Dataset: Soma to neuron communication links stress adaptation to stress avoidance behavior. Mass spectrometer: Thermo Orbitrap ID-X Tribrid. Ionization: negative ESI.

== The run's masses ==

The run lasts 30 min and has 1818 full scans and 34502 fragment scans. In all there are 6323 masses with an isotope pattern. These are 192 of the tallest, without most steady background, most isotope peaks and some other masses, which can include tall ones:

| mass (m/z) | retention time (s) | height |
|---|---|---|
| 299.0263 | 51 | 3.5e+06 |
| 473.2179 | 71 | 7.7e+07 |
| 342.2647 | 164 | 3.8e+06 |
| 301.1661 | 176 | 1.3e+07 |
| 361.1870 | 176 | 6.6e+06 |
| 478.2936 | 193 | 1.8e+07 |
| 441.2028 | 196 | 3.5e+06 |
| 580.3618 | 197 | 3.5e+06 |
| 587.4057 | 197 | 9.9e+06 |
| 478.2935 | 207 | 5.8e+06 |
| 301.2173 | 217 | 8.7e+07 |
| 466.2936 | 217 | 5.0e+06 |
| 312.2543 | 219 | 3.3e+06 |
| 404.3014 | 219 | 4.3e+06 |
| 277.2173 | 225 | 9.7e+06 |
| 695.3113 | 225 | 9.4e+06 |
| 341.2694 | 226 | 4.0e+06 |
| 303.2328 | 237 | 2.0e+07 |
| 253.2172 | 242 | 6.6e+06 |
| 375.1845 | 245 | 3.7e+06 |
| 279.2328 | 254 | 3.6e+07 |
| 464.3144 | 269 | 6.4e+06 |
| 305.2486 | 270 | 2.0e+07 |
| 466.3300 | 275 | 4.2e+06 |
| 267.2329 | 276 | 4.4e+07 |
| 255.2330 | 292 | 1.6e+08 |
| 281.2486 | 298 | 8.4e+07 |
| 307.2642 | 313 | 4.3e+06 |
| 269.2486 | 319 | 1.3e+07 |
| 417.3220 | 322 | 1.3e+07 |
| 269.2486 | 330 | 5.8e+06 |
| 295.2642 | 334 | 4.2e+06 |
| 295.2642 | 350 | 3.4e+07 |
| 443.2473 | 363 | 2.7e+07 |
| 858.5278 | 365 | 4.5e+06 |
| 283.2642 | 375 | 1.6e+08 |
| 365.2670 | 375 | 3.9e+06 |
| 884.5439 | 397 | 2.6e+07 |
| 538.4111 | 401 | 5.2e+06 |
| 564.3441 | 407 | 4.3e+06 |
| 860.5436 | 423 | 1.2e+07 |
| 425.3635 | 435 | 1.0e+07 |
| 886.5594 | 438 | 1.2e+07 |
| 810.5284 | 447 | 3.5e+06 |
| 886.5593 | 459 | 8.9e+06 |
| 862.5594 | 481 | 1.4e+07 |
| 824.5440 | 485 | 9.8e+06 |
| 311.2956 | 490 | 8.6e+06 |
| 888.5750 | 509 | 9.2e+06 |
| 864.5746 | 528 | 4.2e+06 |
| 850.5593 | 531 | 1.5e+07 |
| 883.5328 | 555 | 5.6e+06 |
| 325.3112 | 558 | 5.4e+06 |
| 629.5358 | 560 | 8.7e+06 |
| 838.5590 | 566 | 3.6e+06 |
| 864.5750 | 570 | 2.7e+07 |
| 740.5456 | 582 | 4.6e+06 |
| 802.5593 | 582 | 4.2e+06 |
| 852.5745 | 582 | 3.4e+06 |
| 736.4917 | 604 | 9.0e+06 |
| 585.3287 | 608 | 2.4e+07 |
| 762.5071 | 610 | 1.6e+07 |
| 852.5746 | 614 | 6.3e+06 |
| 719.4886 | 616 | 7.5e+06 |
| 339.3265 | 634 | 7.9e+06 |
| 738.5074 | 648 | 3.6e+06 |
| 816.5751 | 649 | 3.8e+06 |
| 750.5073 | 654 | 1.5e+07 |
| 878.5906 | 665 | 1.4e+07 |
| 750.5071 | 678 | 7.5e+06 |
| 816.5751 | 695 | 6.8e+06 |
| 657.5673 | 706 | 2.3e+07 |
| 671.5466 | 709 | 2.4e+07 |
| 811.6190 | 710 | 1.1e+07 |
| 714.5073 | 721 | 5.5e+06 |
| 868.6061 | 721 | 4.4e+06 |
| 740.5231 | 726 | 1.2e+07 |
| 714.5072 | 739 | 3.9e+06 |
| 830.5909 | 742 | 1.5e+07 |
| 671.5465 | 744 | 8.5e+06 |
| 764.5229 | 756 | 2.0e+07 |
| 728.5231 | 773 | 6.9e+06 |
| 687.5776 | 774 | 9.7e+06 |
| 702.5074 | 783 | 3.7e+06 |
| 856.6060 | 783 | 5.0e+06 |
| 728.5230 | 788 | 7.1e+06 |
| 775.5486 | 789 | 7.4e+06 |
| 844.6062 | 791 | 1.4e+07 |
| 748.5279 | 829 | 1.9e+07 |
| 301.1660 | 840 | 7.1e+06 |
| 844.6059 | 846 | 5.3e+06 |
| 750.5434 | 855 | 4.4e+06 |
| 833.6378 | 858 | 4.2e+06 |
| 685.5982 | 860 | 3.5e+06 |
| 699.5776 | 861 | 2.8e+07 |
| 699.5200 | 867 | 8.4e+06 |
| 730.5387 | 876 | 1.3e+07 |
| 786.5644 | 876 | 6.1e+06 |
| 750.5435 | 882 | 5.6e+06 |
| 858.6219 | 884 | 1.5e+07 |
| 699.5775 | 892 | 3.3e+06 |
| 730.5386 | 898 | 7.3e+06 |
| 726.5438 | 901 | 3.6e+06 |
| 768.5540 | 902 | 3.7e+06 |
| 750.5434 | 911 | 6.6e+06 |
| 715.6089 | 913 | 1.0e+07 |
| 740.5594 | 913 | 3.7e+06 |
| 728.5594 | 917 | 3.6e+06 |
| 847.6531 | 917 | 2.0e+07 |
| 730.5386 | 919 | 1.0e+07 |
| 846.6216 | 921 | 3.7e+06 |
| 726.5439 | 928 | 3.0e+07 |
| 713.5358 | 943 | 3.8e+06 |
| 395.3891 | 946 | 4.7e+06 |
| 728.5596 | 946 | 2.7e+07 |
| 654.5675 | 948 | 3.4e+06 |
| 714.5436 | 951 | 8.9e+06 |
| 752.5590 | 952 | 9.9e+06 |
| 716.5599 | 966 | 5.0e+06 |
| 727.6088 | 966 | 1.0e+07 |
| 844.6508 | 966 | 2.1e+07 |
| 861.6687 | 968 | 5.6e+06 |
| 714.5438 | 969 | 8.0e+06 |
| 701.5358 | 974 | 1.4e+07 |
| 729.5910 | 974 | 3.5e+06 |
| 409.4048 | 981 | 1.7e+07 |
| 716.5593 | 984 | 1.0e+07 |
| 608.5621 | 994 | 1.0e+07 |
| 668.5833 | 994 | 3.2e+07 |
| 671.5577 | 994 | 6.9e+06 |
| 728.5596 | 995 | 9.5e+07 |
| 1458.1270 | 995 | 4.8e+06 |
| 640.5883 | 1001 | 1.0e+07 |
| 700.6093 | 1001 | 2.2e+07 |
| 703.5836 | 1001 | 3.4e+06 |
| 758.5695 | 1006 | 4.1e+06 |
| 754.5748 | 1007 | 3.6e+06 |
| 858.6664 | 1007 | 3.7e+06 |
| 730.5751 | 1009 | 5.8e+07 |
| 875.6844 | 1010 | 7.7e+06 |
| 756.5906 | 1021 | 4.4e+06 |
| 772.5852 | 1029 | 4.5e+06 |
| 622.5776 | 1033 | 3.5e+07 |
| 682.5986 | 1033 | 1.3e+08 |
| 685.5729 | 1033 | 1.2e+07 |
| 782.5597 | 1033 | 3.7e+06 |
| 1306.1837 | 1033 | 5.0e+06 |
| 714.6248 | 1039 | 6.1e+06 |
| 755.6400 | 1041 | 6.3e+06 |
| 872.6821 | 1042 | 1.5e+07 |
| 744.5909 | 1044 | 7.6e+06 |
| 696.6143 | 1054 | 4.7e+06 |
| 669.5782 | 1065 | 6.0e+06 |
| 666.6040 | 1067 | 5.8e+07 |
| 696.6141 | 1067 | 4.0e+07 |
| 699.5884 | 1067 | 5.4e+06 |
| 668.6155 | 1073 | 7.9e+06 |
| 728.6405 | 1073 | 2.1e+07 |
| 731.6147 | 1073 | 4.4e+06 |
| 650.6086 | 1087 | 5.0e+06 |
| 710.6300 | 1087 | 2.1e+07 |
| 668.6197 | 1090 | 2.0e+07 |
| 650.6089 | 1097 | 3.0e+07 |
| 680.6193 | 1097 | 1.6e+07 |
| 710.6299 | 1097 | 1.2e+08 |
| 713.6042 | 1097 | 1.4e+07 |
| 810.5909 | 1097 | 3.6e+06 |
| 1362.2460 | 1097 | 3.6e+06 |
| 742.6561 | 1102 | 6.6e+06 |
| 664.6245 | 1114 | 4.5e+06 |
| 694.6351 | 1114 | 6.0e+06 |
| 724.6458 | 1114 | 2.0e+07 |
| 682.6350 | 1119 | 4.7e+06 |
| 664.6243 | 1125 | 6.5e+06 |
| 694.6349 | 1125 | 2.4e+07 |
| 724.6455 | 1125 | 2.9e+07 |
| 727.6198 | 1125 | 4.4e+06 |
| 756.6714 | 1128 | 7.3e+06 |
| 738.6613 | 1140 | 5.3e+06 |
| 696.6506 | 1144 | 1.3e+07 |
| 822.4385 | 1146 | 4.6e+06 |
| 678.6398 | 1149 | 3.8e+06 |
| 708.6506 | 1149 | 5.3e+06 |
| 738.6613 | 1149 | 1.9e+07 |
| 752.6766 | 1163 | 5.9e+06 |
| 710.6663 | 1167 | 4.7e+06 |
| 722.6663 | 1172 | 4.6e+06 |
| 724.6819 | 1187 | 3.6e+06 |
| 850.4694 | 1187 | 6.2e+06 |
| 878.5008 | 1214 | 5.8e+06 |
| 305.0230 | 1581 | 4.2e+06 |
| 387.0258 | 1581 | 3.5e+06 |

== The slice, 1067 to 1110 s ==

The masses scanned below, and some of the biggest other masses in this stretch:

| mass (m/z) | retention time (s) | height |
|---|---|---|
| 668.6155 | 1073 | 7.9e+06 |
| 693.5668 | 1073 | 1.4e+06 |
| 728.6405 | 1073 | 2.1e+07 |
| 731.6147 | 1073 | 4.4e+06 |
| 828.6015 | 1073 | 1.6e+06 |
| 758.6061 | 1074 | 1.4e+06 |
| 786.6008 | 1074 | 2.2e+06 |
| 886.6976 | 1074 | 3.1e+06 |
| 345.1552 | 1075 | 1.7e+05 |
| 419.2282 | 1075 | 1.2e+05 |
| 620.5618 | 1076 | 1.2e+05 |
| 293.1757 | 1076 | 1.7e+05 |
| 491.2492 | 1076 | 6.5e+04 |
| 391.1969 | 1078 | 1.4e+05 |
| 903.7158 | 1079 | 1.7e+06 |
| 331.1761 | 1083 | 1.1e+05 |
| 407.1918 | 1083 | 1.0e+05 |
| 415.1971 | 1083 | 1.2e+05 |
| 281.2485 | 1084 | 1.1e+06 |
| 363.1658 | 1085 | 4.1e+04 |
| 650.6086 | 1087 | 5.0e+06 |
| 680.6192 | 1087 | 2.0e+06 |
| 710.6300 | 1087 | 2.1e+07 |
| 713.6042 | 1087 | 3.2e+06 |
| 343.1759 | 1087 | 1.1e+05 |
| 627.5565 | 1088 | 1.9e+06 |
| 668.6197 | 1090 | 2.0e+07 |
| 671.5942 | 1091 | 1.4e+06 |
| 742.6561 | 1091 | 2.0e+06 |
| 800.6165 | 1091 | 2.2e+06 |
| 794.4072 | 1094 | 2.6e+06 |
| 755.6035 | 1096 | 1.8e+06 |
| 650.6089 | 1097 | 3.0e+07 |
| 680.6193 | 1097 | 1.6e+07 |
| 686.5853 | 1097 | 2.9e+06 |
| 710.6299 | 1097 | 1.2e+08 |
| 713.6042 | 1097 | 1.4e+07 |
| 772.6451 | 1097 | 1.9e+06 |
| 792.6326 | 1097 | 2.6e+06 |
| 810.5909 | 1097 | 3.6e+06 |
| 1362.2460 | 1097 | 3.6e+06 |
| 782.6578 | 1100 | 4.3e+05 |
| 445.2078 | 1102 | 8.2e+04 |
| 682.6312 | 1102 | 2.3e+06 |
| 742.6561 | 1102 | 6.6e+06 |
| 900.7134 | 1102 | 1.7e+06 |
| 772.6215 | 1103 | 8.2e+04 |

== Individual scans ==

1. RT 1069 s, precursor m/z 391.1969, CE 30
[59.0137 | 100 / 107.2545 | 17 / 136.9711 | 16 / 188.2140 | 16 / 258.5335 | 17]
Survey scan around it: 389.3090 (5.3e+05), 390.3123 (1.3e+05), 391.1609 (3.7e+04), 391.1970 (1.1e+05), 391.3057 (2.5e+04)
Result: Tentative composition C18H31O9-. Estimated probability 0.52.
Peaks:
59.0137 = C2H3O2-

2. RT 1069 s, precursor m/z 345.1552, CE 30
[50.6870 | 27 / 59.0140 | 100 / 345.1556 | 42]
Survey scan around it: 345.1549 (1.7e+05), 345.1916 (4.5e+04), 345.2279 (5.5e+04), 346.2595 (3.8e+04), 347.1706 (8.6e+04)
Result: Ion formula C16H25O8-; adduct and structure open. A better scan would help confirm this. Estimated probability 0.95.
Peaks:
59.0140 = C2H3O2-
345.1556 = precursor

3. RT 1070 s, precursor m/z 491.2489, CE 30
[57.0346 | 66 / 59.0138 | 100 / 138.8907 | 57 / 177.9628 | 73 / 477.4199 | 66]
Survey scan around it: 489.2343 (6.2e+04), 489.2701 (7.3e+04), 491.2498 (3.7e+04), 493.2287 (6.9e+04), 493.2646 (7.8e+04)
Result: Tentative composition C23H39O11-. Another ion of the same compound would help confirm this. Much of the strong signal is not assigned to this ion.

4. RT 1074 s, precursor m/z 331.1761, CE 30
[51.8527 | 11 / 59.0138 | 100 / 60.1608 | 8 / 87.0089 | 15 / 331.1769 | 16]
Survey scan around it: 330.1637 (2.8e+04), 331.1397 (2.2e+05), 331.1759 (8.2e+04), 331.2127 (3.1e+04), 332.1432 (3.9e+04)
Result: Ion formula C16H27O7-; adduct and structure open. A better scan would help confirm this. Estimated probability 0.96. The spectrum may be mixed.
Peaks:
59.0138 = C2H3O2-
87.0089 = C3H3O3-
331.1769 = precursor

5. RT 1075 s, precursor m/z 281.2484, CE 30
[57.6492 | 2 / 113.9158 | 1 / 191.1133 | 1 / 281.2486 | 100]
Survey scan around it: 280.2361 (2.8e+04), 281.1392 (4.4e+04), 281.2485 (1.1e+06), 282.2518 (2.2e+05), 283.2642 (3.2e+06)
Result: Tentative composition C18H33O2-. A better scan would help confirm this.

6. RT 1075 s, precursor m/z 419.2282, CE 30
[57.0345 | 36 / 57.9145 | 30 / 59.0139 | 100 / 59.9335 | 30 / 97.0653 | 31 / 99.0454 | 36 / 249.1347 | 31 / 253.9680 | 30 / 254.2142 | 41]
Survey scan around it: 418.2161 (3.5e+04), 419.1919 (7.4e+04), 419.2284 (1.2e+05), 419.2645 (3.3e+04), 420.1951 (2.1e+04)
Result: Tentative composition C20H35O9-. A better scan would help confirm this. Estimated probability 0.88. The spectrum may be mixed.
Peaks:
57.0345 = C3H5O-
59.0139 = C2H3O2-
97.0653 = C6H9O-
99.0454 = C5H7O2-
249.1347 = C11H21O6-

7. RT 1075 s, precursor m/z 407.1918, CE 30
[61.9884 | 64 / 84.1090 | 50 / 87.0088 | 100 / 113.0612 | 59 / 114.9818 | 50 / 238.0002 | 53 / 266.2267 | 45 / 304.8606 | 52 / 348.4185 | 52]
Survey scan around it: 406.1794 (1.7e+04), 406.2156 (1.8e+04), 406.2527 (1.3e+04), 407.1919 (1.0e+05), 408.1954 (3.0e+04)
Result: Tentative composition C18H31O10-. Much of the strong signal is not assigned to this ion.

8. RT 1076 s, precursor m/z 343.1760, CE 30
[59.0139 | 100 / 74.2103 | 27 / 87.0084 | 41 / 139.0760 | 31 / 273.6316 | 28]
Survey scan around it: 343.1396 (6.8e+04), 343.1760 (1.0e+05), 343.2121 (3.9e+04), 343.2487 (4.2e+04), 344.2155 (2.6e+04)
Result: Ion formula C17H27O7-; adduct and structure open. Estimated probability 0.99. The spectrum may be mixed.
Peaks:
59.0139 = C2H3O2-
87.0084 = C3H3O3-
139.0760 = C8H11O2-

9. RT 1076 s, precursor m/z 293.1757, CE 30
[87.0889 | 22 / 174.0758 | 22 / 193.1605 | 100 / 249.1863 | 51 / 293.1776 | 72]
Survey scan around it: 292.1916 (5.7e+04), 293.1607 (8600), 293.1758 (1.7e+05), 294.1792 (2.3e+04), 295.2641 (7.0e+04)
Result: Ion C17H25O4-, likely [M-H]- of C17H26O4; structure open. Estimated probability 0.75.
Possible structures for C17H26O4 [M-H]- (probability):
CC(C(=O)O)C(=O)OC1(C(C)C)C2CC3CC(C2)CC1C3: 0.09
CC(C(=O)O)C(=O)OC1(C(C)C)CC2CC1C1CCCC21: 0.05
other: 0.86
Peaks:
193.1605 = C13H21O-
249.1863 = C16H25O2-
293.1776 = precursor

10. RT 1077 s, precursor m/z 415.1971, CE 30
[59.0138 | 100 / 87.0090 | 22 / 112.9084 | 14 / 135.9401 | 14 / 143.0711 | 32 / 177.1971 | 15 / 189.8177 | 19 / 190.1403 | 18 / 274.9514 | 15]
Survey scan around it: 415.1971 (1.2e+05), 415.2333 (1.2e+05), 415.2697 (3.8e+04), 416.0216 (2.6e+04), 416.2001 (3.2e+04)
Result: Ion formula C20H31O9-; adduct and structure open. A better scan would help confirm this. Estimated probability 0.94. The spectrum may be mixed.
Peaks:
59.0138 = C2H3O2-
87.0090 = C3H3O3-
143.0711 = C7H11O3-

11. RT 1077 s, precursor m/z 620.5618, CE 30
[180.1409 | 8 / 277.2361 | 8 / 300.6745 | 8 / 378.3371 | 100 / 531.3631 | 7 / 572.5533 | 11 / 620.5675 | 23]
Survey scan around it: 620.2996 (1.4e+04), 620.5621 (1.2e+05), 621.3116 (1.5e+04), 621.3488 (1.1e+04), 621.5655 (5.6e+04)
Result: Tentative composition C39H74NO4-. A better scan would help confirm this. Estimated probability 0.85.
Peaks:
378.3371 = C24H44NO2-
620.5675 = precursor

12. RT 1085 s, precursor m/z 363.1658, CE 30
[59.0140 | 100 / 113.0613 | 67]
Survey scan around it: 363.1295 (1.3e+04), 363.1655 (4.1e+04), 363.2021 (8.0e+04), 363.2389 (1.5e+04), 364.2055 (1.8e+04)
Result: Ion formula C16H27O9-; adduct and structure open. Estimated probability 0.96. The spectrum may be mixed.
Peaks:
59.0140 = C2H3O2-
113.0613 = C6H9O2-

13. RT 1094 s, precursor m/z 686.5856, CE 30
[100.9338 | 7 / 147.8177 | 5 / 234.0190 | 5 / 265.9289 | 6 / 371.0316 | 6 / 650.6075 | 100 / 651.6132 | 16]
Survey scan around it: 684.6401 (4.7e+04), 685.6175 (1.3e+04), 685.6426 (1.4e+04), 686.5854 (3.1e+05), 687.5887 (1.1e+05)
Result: Ion formula C41H81ClNO4-; adduct and structure open. Another ion of the same compound would help confirm this. Estimated probability 0.98.
Peaks:
650.6075 = C41H80NO4-

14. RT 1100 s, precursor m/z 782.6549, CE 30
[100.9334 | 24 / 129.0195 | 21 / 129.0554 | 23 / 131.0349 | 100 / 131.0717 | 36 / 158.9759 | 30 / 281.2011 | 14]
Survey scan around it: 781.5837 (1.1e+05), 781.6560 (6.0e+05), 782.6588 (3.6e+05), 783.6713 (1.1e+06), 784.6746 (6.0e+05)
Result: No formula scored well. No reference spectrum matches.

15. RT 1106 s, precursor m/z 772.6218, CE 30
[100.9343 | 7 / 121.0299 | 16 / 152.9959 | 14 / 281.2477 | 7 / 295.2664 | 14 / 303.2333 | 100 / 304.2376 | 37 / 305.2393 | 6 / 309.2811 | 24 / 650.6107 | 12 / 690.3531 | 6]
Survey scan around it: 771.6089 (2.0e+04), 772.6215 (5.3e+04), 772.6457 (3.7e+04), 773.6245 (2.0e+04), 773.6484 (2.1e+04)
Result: Ion C44H87NO7P-, likely [M-H]- of C44H88NO7P; structure open. Estimated probability 0.75. Class: Glycerophospholipids. The spectrum may be mixed.
Peaks:
121.0299 = C7H5O2-
152.9959 = C3H6O5P-
281.2477 = C18H33O2-
303.2333 = C20H31O2-
650.6107 = C41H80NO4-

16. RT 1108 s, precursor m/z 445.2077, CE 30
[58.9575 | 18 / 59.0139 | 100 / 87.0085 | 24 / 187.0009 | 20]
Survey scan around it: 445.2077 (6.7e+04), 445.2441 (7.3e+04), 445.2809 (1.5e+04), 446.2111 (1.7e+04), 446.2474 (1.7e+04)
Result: Tentative composition C21H33O10-. A better scan would help confirm this. Estimated probability 0.88. The spectrum may be mixed.
Peaks:
59.0139 = C2H3O2-
87.0085 = C3H3O3-

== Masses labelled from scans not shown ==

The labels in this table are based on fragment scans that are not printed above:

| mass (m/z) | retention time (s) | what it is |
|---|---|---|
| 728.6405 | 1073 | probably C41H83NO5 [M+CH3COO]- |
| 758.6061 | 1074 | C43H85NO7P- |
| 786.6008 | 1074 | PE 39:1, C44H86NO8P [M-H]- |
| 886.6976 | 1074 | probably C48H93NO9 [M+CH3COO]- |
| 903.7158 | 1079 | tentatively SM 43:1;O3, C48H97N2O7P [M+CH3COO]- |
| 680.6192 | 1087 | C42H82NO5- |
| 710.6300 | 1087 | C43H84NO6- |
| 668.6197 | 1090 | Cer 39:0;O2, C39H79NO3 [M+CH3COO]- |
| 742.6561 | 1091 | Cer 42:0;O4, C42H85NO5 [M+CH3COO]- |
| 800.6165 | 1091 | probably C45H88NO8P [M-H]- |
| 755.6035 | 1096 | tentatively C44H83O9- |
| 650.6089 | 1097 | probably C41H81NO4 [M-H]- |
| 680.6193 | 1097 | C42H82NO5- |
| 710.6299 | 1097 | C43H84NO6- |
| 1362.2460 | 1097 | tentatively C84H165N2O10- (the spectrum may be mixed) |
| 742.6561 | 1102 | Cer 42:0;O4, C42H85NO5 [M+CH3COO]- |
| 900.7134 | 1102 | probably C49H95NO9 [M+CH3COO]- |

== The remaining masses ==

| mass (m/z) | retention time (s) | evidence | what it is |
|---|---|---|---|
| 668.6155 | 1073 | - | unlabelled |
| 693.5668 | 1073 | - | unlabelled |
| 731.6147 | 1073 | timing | probably [M+NO3]- of the molecule that gives 728.6405 (C41H83NO5) |
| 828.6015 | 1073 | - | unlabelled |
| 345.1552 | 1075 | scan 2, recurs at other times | probably C16H25O8- (perhaps background, or a peak's tail) |
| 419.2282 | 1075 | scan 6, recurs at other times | tentatively C20H35O9- (the spectrum may be mixed) (perhaps background, or a peak's tail) |
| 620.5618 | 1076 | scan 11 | tentatively C39H74NO4- |
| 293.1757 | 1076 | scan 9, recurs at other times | probably C17H26O4 [M-H]- (perhaps background, or a peak's tail) |
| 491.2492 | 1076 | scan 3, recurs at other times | tentatively C23H39O11- (the spectrum may be mixed) (perhaps background, or a peak's tail) |
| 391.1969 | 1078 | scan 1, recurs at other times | tentatively C18H31O9- (perhaps background, or a peak's tail) |
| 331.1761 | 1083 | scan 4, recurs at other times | probably C16H27O7- (the spectrum may be mixed) (perhaps background, or a peak's tail) |
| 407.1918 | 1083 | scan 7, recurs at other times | tentatively C18H31O10- (the spectrum may be mixed) (perhaps background, or a peak's tail) |
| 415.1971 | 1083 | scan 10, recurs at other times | probably C20H31O9- (the spectrum may be mixed) (perhaps background, or a peak's tail) |
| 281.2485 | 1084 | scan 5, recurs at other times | tentatively C18H33O2- (perhaps background, or a peak's tail) |
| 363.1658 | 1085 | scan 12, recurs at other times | C16H27O9- (the spectrum may be mixed) (perhaps background, or a peak's tail) |
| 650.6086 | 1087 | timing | probably [M-H]- of the molecule that gives 710.6300 (C41H81NO4) |
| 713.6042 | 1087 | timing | probably [M+NO3]- of the molecule that gives 710.6300 (C41H81NO4) |
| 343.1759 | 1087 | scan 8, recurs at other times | C17H27O7- (the spectrum may be mixed) (perhaps background, or a peak's tail) |
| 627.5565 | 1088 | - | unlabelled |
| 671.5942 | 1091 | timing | probably [M+NO3]- of the molecule that gives 668.6197 (Cer 39:0;O2) |
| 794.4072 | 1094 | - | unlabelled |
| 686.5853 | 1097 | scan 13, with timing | probably [M+Cl]- of the molecule that gives 650.6089 (C41H81NO4) |
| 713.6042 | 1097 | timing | probably [M+NO3]- of the molecule that gives 650.6089 (C41H81NO4) |
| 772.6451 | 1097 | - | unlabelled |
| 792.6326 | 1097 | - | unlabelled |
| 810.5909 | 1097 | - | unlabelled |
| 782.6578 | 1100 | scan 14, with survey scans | probably an isotope peak of 781.6556 |
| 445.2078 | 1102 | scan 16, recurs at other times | tentatively C21H33O10- (the spectrum may be mixed) (perhaps background, or a peak's tail) |
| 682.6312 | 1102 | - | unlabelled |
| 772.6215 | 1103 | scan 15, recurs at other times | probably C44H88NO7P [M-H]- (the spectrum may be mixed) (perhaps background, or a peak's tail) |

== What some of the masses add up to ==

- At 1073 s, 2 masses probably come from one molecule, C41H83NO5: 728.6405 [M+CH3COO]- and 731.6147 [M+NO3]-.
- At 1087 s, 3 masses probably come from one molecule, C41H81NO4: 710.6300 [M+CH3COO]-, 650.6086 [M-H]- and 713.6042 [M+NO3]-.
- At 1090 s, 2 masses probably come from one molecule, Cer 39:0;O2 (C39H79NO3): 668.6197 [M+CH3COO]- and 671.5942 [M+NO3]-.
- At 1097 s, 3 masses probably come from one molecule, C41H81NO4: 650.6089 [M-H]-, 686.5853 [M+Cl]- and 713.6042 [M+NO3]-.